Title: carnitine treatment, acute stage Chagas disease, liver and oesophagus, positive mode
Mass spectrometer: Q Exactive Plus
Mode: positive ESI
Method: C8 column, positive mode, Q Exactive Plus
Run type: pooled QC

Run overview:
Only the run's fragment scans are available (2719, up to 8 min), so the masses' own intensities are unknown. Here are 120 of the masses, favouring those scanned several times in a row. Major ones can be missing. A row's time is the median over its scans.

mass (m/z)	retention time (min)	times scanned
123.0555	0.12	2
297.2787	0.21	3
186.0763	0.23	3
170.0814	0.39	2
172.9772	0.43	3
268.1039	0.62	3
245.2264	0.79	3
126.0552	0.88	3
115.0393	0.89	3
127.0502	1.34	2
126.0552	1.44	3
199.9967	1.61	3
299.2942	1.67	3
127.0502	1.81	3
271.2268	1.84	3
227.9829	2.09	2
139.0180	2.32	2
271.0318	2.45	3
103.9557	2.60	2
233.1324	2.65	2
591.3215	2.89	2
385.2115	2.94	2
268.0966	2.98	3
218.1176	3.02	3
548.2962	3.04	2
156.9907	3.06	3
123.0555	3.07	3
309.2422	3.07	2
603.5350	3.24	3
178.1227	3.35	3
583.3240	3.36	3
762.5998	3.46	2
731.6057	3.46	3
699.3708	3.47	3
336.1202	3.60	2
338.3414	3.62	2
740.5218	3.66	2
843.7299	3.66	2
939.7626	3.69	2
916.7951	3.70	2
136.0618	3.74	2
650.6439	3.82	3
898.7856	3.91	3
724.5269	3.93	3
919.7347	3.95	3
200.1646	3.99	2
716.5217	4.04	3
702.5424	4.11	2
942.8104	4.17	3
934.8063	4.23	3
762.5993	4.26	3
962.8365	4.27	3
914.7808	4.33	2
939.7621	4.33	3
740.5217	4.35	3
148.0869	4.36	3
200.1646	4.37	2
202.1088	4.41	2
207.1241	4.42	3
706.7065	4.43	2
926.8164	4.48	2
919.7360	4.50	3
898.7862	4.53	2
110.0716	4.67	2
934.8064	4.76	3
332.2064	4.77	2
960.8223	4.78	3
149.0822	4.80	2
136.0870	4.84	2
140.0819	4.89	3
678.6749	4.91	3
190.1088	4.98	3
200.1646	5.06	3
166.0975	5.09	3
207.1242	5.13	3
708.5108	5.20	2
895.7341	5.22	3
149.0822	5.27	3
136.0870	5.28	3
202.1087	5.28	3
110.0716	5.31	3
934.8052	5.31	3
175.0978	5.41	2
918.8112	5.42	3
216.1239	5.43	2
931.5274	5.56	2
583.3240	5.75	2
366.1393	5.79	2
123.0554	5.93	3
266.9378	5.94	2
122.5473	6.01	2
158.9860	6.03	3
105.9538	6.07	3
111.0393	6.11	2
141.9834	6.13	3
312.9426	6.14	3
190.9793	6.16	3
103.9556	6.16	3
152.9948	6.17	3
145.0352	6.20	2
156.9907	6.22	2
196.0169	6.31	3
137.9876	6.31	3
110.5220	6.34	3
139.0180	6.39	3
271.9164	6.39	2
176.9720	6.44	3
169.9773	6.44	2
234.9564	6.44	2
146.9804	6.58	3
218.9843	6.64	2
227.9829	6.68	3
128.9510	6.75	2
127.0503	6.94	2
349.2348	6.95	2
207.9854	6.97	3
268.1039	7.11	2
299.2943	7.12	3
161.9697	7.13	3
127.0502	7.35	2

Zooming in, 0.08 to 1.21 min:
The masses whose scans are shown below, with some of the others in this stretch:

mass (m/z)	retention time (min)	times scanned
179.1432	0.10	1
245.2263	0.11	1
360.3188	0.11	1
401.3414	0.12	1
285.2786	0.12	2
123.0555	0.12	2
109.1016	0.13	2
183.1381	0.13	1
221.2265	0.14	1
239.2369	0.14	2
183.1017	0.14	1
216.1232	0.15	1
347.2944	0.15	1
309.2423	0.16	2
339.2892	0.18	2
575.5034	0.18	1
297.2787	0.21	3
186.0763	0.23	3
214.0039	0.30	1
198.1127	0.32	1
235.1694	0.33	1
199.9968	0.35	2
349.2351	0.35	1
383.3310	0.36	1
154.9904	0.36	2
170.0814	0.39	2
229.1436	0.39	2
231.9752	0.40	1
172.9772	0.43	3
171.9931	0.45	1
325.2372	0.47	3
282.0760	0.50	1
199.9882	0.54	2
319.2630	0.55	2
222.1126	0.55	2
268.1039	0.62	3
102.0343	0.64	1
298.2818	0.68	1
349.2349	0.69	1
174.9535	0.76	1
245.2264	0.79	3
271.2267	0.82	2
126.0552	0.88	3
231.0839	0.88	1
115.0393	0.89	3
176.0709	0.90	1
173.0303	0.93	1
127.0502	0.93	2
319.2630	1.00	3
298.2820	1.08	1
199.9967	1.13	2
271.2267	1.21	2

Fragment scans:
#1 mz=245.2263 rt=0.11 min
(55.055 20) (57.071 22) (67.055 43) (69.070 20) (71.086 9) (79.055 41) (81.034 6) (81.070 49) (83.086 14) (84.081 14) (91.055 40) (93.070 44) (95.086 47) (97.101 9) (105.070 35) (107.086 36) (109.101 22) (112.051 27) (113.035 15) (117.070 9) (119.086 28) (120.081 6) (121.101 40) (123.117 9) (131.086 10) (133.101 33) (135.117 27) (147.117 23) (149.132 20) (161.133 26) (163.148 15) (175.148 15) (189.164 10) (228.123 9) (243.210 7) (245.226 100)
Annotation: The ion is best explained as C18H29+.
Annotated peaks: 55.055 = C4H7+ | 57.071 = C4H9+ | 67.055 = C5H7+ | 69.070 = C5H9+ | 71.086 = C5H11+ | 79.055 = C6H7+ | 81.070 = C6H9+ | 83.086 = C6H11+ | 91.055 = C7H7+ | 93.070 = C7H9+ | 95.086 = C7H11+ | 97.101 = C7H13+ | 105.070 = C8H9+ | 107.086 = C8H11+ | 109.101 = C8H13+ | 117.070 = C9H9+ | 119.086 = C9H11+ | 121.101 = C9H13+ | 123.117 = C9H15+ | 131.086 = C10H11+ | 133.101 = C10H13+ | 135.117 = C10H15+ | 147.117 = C11H15+ (C7H14 lost) | 149.132 = C11H17+ (C7H12 lost) | 161.133 = C12H17+ (C6H12 lost) | 163.148 = C12H19+ (C6H10 lost) | 175.148 = C13H19+ (C5H10 lost) | 189.164 = C14H21+ (C4H8 lost) | 245.226 = C18H29+ (precursor)

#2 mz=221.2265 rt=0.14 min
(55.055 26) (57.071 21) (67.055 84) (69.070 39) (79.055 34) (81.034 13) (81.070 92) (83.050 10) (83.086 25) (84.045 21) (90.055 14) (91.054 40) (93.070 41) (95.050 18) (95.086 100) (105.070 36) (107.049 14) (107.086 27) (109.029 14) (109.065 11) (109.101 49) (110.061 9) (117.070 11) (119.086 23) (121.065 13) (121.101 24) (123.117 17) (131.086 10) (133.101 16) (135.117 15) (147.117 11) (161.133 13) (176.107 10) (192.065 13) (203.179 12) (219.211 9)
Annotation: Ion formula C16H29+; adduct and structure open.
Annotated peaks: 55.055 = C4H7+ | 57.071 = C4H9+ | 67.055 = C5H7+ | 69.070 = C5H9+ | 79.055 = C6H7+ | 81.070 = C6H9+ | 83.086 = C6H11+ | 93.070 = C7H9+ | 95.086 = C7H11+ | 107.086 = C8H11+ | 109.101 = C8H13+ | 121.101 = C9H13+ | 123.117 = C9H15+ (C7H14 lost) | 135.117 = C10H15+ (C6H14 lost)

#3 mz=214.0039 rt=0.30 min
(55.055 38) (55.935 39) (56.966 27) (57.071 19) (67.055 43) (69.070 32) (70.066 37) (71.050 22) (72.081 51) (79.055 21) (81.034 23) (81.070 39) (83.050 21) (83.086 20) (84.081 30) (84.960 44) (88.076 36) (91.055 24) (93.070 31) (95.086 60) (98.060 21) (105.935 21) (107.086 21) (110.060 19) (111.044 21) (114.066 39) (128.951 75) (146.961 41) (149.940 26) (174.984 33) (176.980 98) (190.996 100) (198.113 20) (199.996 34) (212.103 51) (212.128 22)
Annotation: Likely inorganic or metal-containing ion. This scan alone may not settle the call.

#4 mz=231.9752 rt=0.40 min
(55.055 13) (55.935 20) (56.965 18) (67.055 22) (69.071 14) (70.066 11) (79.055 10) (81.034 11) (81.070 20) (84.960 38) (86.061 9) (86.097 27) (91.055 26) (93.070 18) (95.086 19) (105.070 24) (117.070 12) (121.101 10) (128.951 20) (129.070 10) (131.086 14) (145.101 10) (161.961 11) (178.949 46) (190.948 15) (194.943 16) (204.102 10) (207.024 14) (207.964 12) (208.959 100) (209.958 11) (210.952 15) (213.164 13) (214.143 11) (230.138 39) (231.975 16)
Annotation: Likely inorganic or metal-containing ion.

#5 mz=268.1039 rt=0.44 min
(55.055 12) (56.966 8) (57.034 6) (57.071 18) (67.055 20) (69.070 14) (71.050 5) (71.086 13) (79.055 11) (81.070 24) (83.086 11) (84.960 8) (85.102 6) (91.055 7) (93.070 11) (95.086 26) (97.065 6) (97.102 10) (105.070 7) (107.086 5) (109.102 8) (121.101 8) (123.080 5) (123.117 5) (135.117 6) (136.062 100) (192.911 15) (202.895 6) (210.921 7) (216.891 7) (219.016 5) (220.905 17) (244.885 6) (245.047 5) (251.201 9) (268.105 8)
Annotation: Tentatively Adenosine, Nc1ncnc2c1ncn2C1OC(CO)C(O)C1O or a related isomer (C10H13N5O4, [M+H]+).
Annotated peaks: 55.055 = C4H7+ | 57.034 = C3H5O+ | 57.071 = C4H9+ | 67.055 = C5H7+ | 69.070 = C5H9+ | 71.050 = C4H7O+ | 71.086 = C5H11+ | 79.055 = C6H7+ | 81.070 = C6H9+ | 83.086 = C6H11+ | 91.055 = C7H7+ | 93.070 = C7H9+ | 95.086 = C7H11+ | 97.065 = C6H9O+ | 97.102 = C7H13+ | 136.062 = C5H6N5+ | 268.105 = C10H14N5O4+ (precursor)

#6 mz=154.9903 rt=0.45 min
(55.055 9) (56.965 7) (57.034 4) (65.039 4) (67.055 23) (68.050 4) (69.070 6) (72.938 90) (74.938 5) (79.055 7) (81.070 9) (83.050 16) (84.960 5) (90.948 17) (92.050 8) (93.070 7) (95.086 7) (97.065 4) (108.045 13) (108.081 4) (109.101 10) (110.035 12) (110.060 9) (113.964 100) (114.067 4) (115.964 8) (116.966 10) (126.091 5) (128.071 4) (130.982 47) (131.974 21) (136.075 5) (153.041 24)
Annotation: Likely iron adduct ion: FeC4H7N2O+.

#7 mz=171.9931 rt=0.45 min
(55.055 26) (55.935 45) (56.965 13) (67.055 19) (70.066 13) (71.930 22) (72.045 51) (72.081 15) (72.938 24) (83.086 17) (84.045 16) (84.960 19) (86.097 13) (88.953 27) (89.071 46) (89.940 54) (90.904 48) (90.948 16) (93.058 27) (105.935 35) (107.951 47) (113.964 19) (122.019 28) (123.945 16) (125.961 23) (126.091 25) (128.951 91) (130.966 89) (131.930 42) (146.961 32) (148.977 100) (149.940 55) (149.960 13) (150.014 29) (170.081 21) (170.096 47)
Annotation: Likely iron adduct ion: FeC4H8N2O2+.

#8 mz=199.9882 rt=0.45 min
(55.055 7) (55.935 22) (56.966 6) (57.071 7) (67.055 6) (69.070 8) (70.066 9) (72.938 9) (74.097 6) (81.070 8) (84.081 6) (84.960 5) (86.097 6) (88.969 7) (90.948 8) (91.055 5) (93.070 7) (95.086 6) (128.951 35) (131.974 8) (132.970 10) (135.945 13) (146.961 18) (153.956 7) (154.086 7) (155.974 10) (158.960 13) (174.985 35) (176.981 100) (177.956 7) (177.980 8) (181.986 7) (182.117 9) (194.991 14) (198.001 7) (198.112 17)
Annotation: Likely inorganic or metal-containing ion. This scan alone may not settle the call.

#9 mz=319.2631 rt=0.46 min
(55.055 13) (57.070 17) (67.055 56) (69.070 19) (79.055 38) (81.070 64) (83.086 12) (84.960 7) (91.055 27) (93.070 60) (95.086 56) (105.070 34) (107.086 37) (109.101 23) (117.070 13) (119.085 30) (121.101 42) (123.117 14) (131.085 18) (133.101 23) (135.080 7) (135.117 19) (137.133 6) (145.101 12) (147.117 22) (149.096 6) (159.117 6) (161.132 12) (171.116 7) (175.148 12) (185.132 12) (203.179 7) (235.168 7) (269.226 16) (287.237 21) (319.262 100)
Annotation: Tentatively the lipid FA 20:3;O methyl ester (C21H36O3, [M+H-H2O]+).
Annotated peaks: 55.055 = C4H7+ | 57.070 = C4H9+ | 67.055 = C5H7+ | 69.070 = C5H9+ | 79.055 = C6H7+ | 81.070 = C6H9+ | 83.086 = C6H11+ | 91.055 = C7H7+ | 93.070 = C7H9+ | 95.086 = C7H11+ | 105.070 = C8H9+ | 107.086 = C8H11+ | 109.101 = C8H13+ | 117.070 = C9H9+ | 119.085 = C9H11+ | 121.101 = C9H13+ | 123.117 = C9H15+ | 131.085 = C10H11+ | 133.101 = C10H13+ | 135.080 = C9H11O+ | 135.117 = C10H15+ | 137.133 = C10H17+ | 145.101 = C11H13+ | 147.117 = C11H15+ | 149.096 = C10H13O+ | 159.117 = C12H15+ | 161.132 = C12H17+ | 171.116 = C13H15+ | 175.148 = C13H19+ | 203.179 = C15H23+ | 269.226 = C20H29+ | 287.237 = C20H31O+ (CH4O lost) | 319.262 = C21H35O2+ (precursor)

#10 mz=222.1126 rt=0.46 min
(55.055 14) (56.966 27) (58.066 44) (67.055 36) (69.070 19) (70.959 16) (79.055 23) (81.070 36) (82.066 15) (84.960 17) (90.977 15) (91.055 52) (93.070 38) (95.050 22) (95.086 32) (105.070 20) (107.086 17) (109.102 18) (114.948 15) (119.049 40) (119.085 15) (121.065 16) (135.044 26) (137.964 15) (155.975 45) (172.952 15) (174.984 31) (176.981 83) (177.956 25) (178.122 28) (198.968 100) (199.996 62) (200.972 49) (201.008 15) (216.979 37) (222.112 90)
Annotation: Best ion formula, uncertain: C12H16NO3+. This scan alone may not settle the call.

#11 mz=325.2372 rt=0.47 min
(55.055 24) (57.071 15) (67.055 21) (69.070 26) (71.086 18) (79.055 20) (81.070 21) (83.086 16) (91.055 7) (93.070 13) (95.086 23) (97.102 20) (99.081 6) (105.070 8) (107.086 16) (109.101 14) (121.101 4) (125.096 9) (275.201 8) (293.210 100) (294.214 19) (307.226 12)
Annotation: Ion formula C19H33O4+; adduct and structure open.
Annotated peaks: 55.055 = C4H7+ | 57.071 = C4H9+ | 67.055 = C5H7+ | 69.070 = C5H9+ | 71.086 = C5H11+ | 79.055 = C6H7+ | 81.070 = C6H9+ | 83.086 = C6H11+ | 91.055 = C7H7+ | 93.070 = C7H9+ | 95.086 = C7H11+ | 97.102 = C7H13+ | 99.081 = C6H11O+ | 105.070 = C8H9+ | 107.086 = C8H11+ | 109.101 = C8H13+ | 121.101 = C9H13+ | 125.096 = C8H13O+ | 275.201 = C18H27O2+

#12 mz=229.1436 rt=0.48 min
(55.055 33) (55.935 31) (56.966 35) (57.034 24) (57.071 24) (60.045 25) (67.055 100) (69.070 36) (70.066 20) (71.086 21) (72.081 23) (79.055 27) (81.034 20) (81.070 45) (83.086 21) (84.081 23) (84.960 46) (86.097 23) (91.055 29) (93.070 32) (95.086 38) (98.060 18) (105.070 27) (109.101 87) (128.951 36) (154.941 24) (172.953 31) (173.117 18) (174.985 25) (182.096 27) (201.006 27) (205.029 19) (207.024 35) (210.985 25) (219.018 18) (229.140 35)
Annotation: Losses from the precursor: C6H10O4 to 83.086. Low-mass fragments fit 173.117 C9H17O3+, 109.101 C8H13+, 95.086 C7H11+, 93.070 C7H9+, 86.097 C5H12N+, 84.081 C5H10N+, 83.086 C6H11+, 81.070 C6H9+, 81.034 C5H5O+, 79.055 C6H7+, 72.081 C4H10N+, 71.086 C5H11+, 70.066 C4H8N+, 69.070 C5H9+, 57.034 C3H5O+. Formula: undetermined. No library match.

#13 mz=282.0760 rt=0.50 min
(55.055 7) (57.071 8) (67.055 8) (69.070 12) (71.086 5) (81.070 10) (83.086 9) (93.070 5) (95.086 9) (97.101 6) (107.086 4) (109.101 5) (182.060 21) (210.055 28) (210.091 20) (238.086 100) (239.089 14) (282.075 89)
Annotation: Best ion formula, uncertain: C16H12NO4+.
Annotated peaks: 182.060 = C12H8NO+ | 210.055 = C13H8NO2+ (C3H4O2 lost) | 238.086 = C15H12NO2+ (CO2 lost) | 282.075 = C16H12NO4+ (precursor)

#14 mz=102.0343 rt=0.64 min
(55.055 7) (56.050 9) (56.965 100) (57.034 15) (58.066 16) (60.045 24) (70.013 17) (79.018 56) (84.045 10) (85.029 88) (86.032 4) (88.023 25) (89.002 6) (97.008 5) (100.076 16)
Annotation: Formula: undetermined. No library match.

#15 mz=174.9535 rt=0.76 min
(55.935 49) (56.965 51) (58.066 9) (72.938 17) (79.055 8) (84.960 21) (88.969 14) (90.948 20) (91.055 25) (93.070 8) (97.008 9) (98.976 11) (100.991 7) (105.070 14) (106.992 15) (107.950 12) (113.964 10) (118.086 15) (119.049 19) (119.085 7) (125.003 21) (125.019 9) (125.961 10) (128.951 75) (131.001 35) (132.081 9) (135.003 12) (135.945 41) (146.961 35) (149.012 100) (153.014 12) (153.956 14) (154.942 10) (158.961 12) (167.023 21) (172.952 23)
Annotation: Formula: undetermined. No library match.

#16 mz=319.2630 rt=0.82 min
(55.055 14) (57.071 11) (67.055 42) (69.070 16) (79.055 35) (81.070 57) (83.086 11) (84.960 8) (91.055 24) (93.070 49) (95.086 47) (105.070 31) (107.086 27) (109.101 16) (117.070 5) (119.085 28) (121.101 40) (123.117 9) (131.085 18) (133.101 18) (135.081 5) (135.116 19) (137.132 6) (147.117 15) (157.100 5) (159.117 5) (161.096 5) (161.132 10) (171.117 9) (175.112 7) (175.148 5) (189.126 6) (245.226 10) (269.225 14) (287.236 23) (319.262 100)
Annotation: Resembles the [M+H-H2O]+ spectrum of FA 20:3;O (m/z 305.2475); the precursor differs by +CH2. 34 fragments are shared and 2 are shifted. Ion formula C21H35O2+. Most simply one more CH2 (methylated form or homolog), position undetermined. The formula is firmer than the structure.
Annotated peaks: 55.055 = C4H7+ | 57.071 = C4H9+ | 67.055 = C5H7+ | 69.070 = C5H9+ | 79.055 = C6H7+ | 81.070 = C6H9+ | 83.086 = C6H11+ | 91.055 = C7H7+ | 93.070 = C7H9+ | 95.086 = C7H11+ | 105.070 = C8H9+ | 107.086 = C8H11+ | 109.101 = C8H13+ | 117.070 = C9H9+ | 119.085 = C9H11+ | 121.101 = C9H13+ | 123.117 = C9H15+ | 131.085 = C10H11+ | 133.101 = C10H13+ | 135.081 = C9H11O+ | 135.116 = C10H15+ | 137.132 = C10H17+ | 147.117 = C11H15+ | 159.117 = C12H15+ | 161.132 = C12H17+ | 171.117 = C13H15+ | 175.112 = C12H15O+ | 175.148 = C13H19+ | 319.262 = C21H35O2+ (precursor)

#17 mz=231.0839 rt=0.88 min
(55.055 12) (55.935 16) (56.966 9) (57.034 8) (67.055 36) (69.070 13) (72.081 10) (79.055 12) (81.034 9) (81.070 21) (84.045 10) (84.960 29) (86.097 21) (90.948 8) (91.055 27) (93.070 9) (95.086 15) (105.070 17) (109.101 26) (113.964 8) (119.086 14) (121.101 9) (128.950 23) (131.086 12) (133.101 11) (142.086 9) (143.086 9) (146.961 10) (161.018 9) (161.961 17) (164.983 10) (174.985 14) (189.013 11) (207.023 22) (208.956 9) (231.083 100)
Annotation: Low-mass fragments fit 143.086 C11H11+, 133.101 C10H13+, 131.086 C10H11+, 119.086 C9H11+, 105.070 C8H9+, 93.070 C7H9+, 91.055 C7H7+, 84.045 C4H6NO+, 81.070 C6H9+, 81.034 C5H5O+, 79.055 C6H7+, 72.081 C4H10N+, 69.070 C5H9+, 67.055 C5H7+. Formula: undetermined. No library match.

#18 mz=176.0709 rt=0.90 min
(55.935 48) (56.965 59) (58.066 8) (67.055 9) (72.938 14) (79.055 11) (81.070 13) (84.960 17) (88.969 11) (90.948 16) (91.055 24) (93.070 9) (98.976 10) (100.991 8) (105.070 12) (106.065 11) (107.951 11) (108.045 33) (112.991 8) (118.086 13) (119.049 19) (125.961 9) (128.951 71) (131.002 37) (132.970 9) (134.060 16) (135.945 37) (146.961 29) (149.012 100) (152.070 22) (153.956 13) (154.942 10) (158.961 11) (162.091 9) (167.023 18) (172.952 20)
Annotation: Losses from the precursor: C2H2O to 134.060. Low-mass fragments fit 134.060 C8H8NO+, 108.045 C6H6NO+, 106.065 C7H8N+, 105.070 C8H9+, 93.070 C7H9+, 91.055 C7H7+, 81.070 C6H9+, 79.055 C6H7+, 67.055 C5H7+. Formula: undetermined. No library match.

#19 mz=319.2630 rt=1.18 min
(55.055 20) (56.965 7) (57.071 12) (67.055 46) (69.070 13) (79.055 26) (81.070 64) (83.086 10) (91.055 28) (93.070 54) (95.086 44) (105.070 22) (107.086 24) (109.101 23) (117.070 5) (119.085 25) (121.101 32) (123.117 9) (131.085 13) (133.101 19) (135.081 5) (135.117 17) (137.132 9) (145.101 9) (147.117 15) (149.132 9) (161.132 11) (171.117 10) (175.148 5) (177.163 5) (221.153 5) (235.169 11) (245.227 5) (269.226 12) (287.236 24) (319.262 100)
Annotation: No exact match. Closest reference: FA 20:3;O ([M+H-H2O]+ 305.2475), shifted by +14.0157 (+CH2). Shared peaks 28, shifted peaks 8. Ion formula C21H35O2+. Probably one more CH2 (methylated form or homolog); the site is not known. Treat the relationship as a lead only.
Annotated peaks: 55.055 = C4H7+ | 57.071 = C4H9+ | 67.055 = C5H7+ | 69.070 = C5H9+ | 79.055 = C6H7+ | 81.070 = C6H9+ | 83.086 = C6H11+ | 91.055 = C7H7+ | 93.070 = C7H9+ | 95.086 = C7H11+ | 105.070 = C8H9+ | 107.086 = C8H11+ | 109.101 = C8H13+ | 117.070 = C9H9+ | 119.085 = C9H11+ | 121.101 = C9H13+ | 123.117 = C9H15+ | 131.085 = C10H11+ | 133.101 = C10H13+ | 135.081 = C9H11O+ | 135.117 = C10H15+ | 137.132 = C10H17+ | 145.101 = C11H13+ | 147.117 = C11H15+ | 149.132 = C11H17+ | 161.132 = C12H17+ | 171.117 = C13H15+ | 175.148 = C13H19+ | 177.163 = C13H21+ | 235.169 = C15H23O2+ (C6H12 lost) | 269.226 = C20H29+ | 319.262 = C21H35O2+ (precursor)

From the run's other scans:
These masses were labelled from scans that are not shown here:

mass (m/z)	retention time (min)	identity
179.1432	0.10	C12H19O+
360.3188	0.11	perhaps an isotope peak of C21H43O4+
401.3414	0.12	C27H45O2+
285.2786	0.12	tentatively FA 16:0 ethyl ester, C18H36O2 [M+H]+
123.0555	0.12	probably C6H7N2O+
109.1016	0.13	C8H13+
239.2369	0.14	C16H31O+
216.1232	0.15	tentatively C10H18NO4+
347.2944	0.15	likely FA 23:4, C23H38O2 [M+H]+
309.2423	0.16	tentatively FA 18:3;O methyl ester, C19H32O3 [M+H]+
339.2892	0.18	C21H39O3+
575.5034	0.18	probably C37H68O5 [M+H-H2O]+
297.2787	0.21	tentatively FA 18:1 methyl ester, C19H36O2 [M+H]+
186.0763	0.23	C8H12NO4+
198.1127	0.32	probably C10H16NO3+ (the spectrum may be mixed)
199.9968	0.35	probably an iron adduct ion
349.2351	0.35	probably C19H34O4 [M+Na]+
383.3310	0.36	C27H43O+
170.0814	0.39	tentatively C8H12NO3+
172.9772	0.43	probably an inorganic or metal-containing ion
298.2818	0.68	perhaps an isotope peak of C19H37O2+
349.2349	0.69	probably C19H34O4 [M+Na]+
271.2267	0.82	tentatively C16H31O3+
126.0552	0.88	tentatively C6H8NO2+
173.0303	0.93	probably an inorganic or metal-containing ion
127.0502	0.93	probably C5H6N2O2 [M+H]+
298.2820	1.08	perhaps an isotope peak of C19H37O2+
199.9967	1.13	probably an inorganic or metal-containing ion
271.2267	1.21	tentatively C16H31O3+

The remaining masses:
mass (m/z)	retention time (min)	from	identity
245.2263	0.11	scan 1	C18H29+
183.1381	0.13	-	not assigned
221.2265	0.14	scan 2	C16H29+
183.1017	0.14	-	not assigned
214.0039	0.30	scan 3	probably an inorganic or metal-containing ion
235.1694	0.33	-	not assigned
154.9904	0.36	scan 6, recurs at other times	probably an iron adduct ion (perhaps background, or a peak's tail)
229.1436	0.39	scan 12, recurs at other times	not assigned (perhaps background, or a peak's tail)
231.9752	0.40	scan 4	probably an inorganic or metal-containing ion
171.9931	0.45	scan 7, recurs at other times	probably an iron adduct ion (perhaps background, or a peak's tail)
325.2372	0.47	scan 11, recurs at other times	C19H33O4+ (perhaps background, or a peak's tail)
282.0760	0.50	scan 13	tentatively C16H12NO4+
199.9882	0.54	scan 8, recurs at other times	probably an inorganic or metal-containing ion (perhaps background, or a peak's tail)
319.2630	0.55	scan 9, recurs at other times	tentatively FA 20:3;O methyl ester, C21H36O3 [M+H-H2O]+ (perhaps background, or a peak's tail)
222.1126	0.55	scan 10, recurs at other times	tentatively C12H16NO3+ (perhaps background, or a peak's tail)
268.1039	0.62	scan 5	tentatively Adenosine or an isomer, C10H13N5O4 [M+H]+
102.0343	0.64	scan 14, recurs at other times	not assigned (perhaps background, or a peak's tail)
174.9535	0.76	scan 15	not assigned
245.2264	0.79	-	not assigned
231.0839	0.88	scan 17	not assigned
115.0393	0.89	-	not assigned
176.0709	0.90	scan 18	not assigned
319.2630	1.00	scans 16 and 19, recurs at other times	C21H35O2+ (perhaps background, or a peak's tail)